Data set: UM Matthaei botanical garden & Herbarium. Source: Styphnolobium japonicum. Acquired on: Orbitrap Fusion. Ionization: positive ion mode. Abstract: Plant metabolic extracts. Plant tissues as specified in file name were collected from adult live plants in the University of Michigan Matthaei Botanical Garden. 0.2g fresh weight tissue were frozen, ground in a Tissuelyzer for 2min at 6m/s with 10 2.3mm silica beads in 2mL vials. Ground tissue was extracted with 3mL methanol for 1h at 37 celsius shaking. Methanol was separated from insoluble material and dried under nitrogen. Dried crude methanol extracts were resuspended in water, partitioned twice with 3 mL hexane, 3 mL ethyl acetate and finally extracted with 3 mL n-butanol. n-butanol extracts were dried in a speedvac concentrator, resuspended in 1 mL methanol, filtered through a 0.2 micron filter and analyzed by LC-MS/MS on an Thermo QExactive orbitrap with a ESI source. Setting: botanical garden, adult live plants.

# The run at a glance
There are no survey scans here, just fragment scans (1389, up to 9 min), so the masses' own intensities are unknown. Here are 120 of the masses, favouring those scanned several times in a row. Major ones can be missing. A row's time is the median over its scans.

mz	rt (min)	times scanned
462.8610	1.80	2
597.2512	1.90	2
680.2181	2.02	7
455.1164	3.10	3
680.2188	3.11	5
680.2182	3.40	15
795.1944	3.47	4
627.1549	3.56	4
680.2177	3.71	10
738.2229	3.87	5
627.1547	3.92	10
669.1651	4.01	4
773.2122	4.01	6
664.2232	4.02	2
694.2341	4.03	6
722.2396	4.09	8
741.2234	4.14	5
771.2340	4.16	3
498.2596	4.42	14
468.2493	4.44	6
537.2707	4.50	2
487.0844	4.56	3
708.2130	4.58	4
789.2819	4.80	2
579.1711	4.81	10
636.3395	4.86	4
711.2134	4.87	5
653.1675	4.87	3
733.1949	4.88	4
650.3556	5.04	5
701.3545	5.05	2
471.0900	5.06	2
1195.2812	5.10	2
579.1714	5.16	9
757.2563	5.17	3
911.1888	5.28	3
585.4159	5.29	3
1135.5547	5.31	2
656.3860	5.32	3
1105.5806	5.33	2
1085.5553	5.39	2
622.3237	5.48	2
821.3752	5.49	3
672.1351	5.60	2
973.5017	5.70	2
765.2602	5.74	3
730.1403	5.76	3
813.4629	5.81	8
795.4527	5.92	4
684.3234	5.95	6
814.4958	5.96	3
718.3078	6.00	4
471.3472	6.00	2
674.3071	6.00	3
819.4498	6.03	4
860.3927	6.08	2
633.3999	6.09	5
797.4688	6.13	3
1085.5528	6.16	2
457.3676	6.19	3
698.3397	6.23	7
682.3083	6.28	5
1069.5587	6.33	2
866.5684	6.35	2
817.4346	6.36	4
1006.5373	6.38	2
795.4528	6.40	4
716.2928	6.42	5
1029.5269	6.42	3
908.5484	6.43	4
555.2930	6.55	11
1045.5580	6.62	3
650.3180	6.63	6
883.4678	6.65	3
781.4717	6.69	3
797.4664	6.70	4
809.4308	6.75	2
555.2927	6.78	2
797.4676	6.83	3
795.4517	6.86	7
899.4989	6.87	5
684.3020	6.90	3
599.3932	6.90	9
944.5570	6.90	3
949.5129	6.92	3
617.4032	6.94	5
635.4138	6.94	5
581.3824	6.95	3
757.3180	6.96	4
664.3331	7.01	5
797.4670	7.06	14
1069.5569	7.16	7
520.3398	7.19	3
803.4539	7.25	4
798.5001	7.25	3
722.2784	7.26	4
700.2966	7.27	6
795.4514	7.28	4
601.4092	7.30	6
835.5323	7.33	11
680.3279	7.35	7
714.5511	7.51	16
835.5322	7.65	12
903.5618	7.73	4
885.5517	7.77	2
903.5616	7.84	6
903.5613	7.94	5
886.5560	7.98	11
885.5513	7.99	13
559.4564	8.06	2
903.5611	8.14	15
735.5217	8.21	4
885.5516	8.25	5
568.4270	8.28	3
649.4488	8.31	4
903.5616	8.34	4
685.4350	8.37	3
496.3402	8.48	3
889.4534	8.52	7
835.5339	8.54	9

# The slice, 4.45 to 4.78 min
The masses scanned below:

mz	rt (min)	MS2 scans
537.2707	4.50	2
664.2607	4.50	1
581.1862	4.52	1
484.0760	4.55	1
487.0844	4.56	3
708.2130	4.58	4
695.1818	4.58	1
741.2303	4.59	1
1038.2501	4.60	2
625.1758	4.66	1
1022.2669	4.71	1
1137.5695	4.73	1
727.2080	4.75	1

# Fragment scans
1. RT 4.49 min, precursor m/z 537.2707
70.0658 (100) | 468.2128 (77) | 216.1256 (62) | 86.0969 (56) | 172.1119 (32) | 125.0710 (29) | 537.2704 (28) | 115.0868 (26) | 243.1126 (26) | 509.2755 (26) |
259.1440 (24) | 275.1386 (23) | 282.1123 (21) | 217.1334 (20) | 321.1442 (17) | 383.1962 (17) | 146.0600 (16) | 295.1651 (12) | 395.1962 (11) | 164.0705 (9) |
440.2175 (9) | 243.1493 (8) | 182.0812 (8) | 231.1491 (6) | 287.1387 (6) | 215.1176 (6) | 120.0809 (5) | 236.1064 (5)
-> Tentative composition C29H37N4O6+. Estimated probability 0.65.
Fragment ions:
  m/z 70.0658 C4H8N+
  m/z 86.0969 C5H12N+
  m/z 115.0868 C5H11N2O+
  m/z 120.0809 C8H10N+
  m/z 125.0710 C6H9N2O+
  m/z 146.0600 C9H8NO+
  m/z 164.0705 C9H10NO2+
  m/z 172.1119 C12H14N+
  m/z 182.0812 C9H12NO3+
  m/z 215.1176 C13H15N2O+
  m/z 216.1256 C13H16N2O+•
  m/z 217.1334 C13H17N2O+
  m/z 231.1491 C14H19N2O+
  m/z 243.1126 C14H15N2O2+
  m/z 243.1493 C15H19N2O+
  m/z 259.1440 C15H19N2O2+
  m/z 275.1386 C15H19N2O3+
  m/z 282.1123 C17H16NO3+
  m/z 287.1387 C16H19N2O3+
  m/z 295.1651 C15H23N2O4+
  m/z 321.1442 C16H21N2O5+
  m/z 383.1962 C22H27N2O4+
  m/z 395.1962 C23H27N2O4+
  m/z 440.2175 C24H30N3O5+ (loss of C5H7NO)
  m/z 468.2128 C25H30N3O6+ (loss of C4H7N)
  m/z 509.2755 C28H37N4O5+ (loss of CO)
  m/z 537.2704 C29H37N4O6+ (precursor)

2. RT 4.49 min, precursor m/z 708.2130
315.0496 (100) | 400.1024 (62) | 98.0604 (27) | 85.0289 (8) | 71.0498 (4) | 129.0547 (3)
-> Likely formula C32H37NO17 ([M+H]+, ion C32H38NO17+). Estimated probability 0.95.
Fragment ions:
  m/z 71.0498 C4H7O+
  m/z 85.0289 C4H5O2+
  m/z 98.0604 C5H8NO+
  m/z 315.0496 C16H11O7+
  m/z 400.1024 C20H18NO8+

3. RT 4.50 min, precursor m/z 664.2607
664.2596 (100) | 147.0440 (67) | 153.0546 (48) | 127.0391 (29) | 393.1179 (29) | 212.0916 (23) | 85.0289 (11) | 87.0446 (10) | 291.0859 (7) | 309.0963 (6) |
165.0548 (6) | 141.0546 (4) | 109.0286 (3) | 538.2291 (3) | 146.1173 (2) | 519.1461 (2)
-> By mass alone: 127.0391 C6H7O3+, 87.0446 C4H7O2+, 85.0289 C4H5O2+. Candidate ion formulas, none certain: C36H39N3NaO8+, score 0.16.

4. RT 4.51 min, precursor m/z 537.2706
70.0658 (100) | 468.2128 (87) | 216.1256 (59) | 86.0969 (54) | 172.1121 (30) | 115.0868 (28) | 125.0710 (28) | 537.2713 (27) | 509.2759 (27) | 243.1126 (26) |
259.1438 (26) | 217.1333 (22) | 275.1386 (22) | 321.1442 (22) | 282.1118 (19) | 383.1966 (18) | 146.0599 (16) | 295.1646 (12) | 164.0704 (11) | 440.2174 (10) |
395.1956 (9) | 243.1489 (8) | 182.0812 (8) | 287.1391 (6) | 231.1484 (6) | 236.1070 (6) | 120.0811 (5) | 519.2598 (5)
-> Tentative composition C29H37N4O6+. Estimated probability 0.65.
Fragment ions:
  m/z 70.0658 C4H8N+
  m/z 86.0969 C5H12N+
  m/z 115.0868 C5H11N2O+
  m/z 120.0811 C8H10N+
  m/z 125.0710 C6H9N2O+
  m/z 146.0599 C9H8NO+
  m/z 164.0704 C9H10NO2+
  m/z 172.1121 C12H14N+
  m/z 182.0812 C9H12NO3+
  m/z 216.1256 C13H16N2O+•
  m/z 217.1333 C13H17N2O+
  m/z 236.1070 C16H14NO+
  m/z 243.1126 C14H15N2O2+
  m/z 243.1489 C15H19N2O+
  m/z 259.1438 C15H19N2O2+
  m/z 275.1386 C15H19N2O3+
  m/z 282.1118 C15H14N4O2+•
  m/z 287.1391 C16H19N2O3+
  m/z 321.1442 C16H21N2O5+
  m/z 383.1966 C22H27N2O4+
  m/z 440.2174 C24H30N3O5+ (loss of C5H7NO)
  m/z 468.2128 C25H30N3O6+ (loss of C4H7N)
  m/z 509.2759 C28H37N4O5+ (loss of CO)
  m/z 519.2598 C29H35N4O5+ (loss of H2O)
  m/z 537.2713 C29H37N4O6+ (precursor)

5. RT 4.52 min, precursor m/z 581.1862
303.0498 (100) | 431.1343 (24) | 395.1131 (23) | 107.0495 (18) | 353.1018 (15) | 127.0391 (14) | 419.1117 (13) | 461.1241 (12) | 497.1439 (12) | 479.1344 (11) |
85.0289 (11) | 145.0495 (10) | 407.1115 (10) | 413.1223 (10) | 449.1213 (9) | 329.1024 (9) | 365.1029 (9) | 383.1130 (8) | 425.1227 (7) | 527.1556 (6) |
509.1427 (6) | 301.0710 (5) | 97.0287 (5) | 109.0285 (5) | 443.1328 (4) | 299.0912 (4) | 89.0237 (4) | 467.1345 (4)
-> Tentative composition C27H33O14+. Estimated probability 0.78.
Fragment ions:
  m/z 85.0289 C4H5O2+
  m/z 89.0237 C3H5O3+
  m/z 97.0287 C5H5O2+
  m/z 107.0495 C7H7O+
  m/z 109.0285 C6H5O2+
  m/z 127.0391 C6H7O3+
  m/z 145.0495 C6H9O4+
  m/z 299.0912 C17H15O5+
  m/z 301.0710 C16H13O6+
  m/z 303.0498 C15H11O7+
  m/z 329.1024 C18H17O6+
  m/z 353.1018 C20H17O6+
  m/z 383.1130 C21H19O7+
  m/z 431.1343 C22H23O9+
  m/z 461.1241 C26H21O8+
  m/z 479.1344 C26H23O9+
  m/z 497.1439 C26H25O10+
  m/z 527.1556 C27H27O11+ (loss of 3 H2O)

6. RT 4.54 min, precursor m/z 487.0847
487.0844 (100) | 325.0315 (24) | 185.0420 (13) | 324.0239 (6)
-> Tentatively Hyperoside, O=c1c(OC2OC(CO)C(O)C(O)C2O)c(-c2ccc(O)c(O)c2)oc2cc(O)cc(O)c12 or a related isomer (C21H20O12, [M+Na]+). Estimated probability 0.65.
Fragment ions:
  m/z 185.0420 C6H10NaO5+
  m/z 324.0239 C15H9NaO7+•
  m/z 325.0315 C15H10NaO7+
  m/z 487.0844 C21H20NaO12+ (precursor)

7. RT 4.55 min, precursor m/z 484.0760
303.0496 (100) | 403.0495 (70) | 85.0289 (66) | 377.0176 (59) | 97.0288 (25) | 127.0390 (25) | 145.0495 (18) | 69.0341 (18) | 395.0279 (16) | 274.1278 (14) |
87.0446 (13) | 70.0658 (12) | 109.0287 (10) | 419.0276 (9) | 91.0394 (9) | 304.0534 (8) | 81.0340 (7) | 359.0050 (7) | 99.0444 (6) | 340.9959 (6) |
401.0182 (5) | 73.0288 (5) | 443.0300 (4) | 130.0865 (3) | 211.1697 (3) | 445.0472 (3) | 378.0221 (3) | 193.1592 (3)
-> By mass alone: 127.0390 C6H7O3+, 109.0287 C6H5O2+, 99.0444 C5H7O2+, 97.0288 C5H5O2+, 91.0394 C3H7O3+, 87.0446 C4H7O2+, 85.0289 C4H5O2+, 81.0340 C5H5O+, 70.0658 C4H8N+, 69.0341 C4H5O+.

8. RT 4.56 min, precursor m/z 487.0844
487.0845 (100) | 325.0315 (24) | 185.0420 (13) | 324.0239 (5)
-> Tentatively Hyperoside, O=c1c(OC2OC(CO)C(O)C(O)C2O)c(-c2ccc(O)c(O)c2)oc2cc(O)cc(O)c12 or a related isomer (C21H20O12, [M+Na]+). Estimated probability 0.65.
Fragment ions:
  m/z 185.0420 C6H10NaO5+
  m/z 324.0239 C15H9NaO7+•
  m/z 325.0315 C15H10NaO7+
  m/z 487.0845 C21H20NaO12+ (precursor)

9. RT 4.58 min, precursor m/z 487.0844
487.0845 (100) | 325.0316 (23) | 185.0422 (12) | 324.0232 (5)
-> Tentatively Hyperoside, O=c1c(OC2OC(CO)C(O)C(O)C2O)c(-c2ccc(O)c(O)c2)oc2cc(O)cc(O)c12 or a related isomer (C21H20O12, [M+Na]+). Estimated probability 0.65. Likely class: Flavonoids.
Fragment ions:
  m/z 185.0422 C6H10NaO5+
  m/z 325.0316 C15H10NaO7+
  m/z 487.0845 C21H20NaO12+ (precursor)

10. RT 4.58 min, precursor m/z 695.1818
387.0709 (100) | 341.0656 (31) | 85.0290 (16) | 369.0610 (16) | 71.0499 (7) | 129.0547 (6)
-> Tentatively CC(=O)Oc1ccc(-c2oc3cc(O)cc(O)c3c(=O)c2OC2OC(COC3OC(C)C(O)C(O)C3O)C(O)C(O)C2O)cc1OC(C)=O or a related isomer (C31H34O18, [M+H]+). Estimated probability 0.52.
Fragment ions:
  m/z 71.0499 C4H7O+
  m/z 85.0290 C4H5O2+
  m/z 129.0547 C6H9O3+
  m/z 341.0656 C18H13O7+
  m/z 369.0610 C19H13O8+
  m/z 387.0709 C19H15O9+

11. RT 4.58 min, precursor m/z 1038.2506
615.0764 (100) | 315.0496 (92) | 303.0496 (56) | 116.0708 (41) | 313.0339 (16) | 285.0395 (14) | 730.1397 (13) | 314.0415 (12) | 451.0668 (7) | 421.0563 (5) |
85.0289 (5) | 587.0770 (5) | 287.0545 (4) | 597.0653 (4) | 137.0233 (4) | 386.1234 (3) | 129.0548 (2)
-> By mass alone: 116.0708 C5H10NO2+, 85.0289 C4H5O2+.

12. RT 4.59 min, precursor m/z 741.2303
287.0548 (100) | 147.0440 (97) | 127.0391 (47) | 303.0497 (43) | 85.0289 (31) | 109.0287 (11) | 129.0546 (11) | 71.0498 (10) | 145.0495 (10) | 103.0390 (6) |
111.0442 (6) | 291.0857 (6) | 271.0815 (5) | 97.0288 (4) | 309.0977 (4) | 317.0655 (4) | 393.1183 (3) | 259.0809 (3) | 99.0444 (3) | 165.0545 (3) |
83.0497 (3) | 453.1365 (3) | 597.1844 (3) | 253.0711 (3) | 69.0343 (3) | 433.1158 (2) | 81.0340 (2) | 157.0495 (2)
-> By mass alone: 127.0391 C6H7O3+, 111.0442 C6H7O2+, 109.0287 C6H5O2+, 103.0390 C4H7O3+, 85.0289 C4H5O2+, 71.0498 C4H7O+. Candidate ion formulas, none certain: C27H41N4O20+, score 0.15; C37H42O14P+, score 0.10.

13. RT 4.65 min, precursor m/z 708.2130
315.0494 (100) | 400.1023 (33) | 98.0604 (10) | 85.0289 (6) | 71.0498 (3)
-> Likely formula C32H37NO17 ([M+H]+, ion C32H38NO17+). Estimated probability 0.95.
Fragment ions:
  m/z 85.0289 C4H5O2+
  m/z 98.0604 C5H8NO+
  m/z 315.0494 C16H11O7+
  m/z 400.1023 C20H18NO8+

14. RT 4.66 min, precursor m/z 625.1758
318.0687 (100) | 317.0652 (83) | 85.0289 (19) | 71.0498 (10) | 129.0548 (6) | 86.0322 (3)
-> Ion formula C28H33O16+; adduct and structure open. Estimated probability 1.00.
Fragment ions:
  m/z 71.0498 C4H7O+
  m/z 85.0289 C4H5O2+
  m/z 129.0548 C6H9O3+
  m/z 317.0652 C16H13O7+

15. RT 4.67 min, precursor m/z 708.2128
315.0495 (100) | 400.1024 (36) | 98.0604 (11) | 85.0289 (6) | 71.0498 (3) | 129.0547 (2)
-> Likely formula C32H37NO17 ([M+H]+, ion C32H38NO17+). Estimated probability 0.95.
Fragment ions:
  m/z 85.0289 C4H5O2+
  m/z 98.0604 C5H8NO+
  m/z 315.0495 C16H11O7+
  m/z 400.1024 C20H18NO8+

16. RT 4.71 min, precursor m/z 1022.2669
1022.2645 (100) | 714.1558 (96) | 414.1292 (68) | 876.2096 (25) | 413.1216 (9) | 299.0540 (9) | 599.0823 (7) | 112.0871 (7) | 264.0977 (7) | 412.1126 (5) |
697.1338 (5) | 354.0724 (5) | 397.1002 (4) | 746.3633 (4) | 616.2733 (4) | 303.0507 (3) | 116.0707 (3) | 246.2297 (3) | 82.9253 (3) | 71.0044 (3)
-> Mass differences fit C6H10O4 to 876.2096. By mass alone: 112.0871 C5H10N3+.

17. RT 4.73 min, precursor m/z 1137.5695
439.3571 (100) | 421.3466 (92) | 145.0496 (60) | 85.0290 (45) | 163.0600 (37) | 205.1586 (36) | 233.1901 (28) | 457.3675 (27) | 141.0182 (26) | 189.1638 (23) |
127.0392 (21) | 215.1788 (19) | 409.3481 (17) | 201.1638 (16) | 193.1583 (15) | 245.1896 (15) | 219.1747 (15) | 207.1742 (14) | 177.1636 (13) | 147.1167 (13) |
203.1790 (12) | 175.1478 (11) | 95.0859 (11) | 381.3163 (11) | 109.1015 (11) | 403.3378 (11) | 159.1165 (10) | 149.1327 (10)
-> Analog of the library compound (CC1(C)CC2C3=CCC4C5(C)CCC(OC6OC(C(=O)O)C(O)C(O)C6OC6OC(CO)C(O)C(O)C6O)C(C)(CO)C5CCC4(C)C3(C)CCC2(C)C(OC2OCC(O)C(OC3OC(CO)C(O)C(O)C3O)C2O)C1O); mass difference +30.0106, +CH2O. Likely C54H88O25, observed as [M+H]+. The link is tentative.
Fragment ions:
  m/z 85.0290 C4H5O2+
  m/z 95.0859 C7H11+
  m/z 109.1015 C8H13+
  m/z 127.0392 C6H7O3+
  m/z 141.0182 C6H5O4+
  m/z 145.0496 C6H9O4+
  m/z 147.1167 C11H15+
  m/z 149.1327 C11H17+
  m/z 159.1165 C12H15+
  m/z 163.0600 C6H11O5+
  m/z 175.1478 C13H19+
  m/z 177.1636 C13H21+
  m/z 189.1638 C14H21+
  m/z 193.1583 C13H21O+
  m/z 201.1638 C15H21+
  m/z 203.1790 C15H23+
  m/z 205.1586 C14H21O+
  m/z 207.1742 C14H23O+
  m/z 219.1747 C15H23O+
  m/z 233.1901 C16H25O+
  m/z 245.1896 C17H25O+
  m/z 381.3163 C27H41O+
  m/z 403.3378 C30H43+
  m/z 421.3466 C30H45O+
  m/z 439.3571 C30H47O2+
  m/z 457.3675 C30H49O3+

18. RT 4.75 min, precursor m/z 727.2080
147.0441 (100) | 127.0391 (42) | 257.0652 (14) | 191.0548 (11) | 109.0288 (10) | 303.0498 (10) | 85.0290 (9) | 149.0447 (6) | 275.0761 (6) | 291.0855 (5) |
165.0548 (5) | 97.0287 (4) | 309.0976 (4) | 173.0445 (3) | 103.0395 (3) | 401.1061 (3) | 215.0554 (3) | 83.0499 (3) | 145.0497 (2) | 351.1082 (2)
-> Tentative composition C32H39O19+. Estimated probability 0.84.
Fragment ions:
  m/z 85.0290 C4H5O2+
  m/z 97.0287 C5H5O2+
  m/z 109.0288 C6H5O2+
  m/z 127.0391 C6H7O3+
  m/z 147.0441 C9H7O2+
  m/z 149.0447 C5H9O5+
  m/z 165.0548 C9H9O3+
  m/z 191.0548 C7H11O6+
  m/z 257.0652 C11H13O7+
  m/z 275.0761 C11H15O8+
  m/z 303.0498 C15H11O7+

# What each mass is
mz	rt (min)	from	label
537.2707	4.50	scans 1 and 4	tentatively C29H37N4O6+
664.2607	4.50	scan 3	no label
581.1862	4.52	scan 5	tentatively C27H33O14+
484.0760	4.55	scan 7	no label
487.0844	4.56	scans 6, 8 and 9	tentatively Hyperoside or an isomer, C21H20O12 [M+Na]+
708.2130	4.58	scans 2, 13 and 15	probably C32H37NO17 [M+H]+
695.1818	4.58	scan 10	tentatively CC(=O)Oc1ccc(-c2oc3cc(O)cc(O)c3c(=O)c2OC2OC(COC3OC(C)C(O)C(O)C3O)C(O)C(O)C2O)cc1OC(C)=O or an isomer, C31H34O18 [M+H]+
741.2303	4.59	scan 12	no label
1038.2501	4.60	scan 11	no label
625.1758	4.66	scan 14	C28H33O16+
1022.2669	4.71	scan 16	no label
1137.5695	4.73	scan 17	probably C54H88O25 [M+H]+
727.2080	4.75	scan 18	tentatively C32H39O19+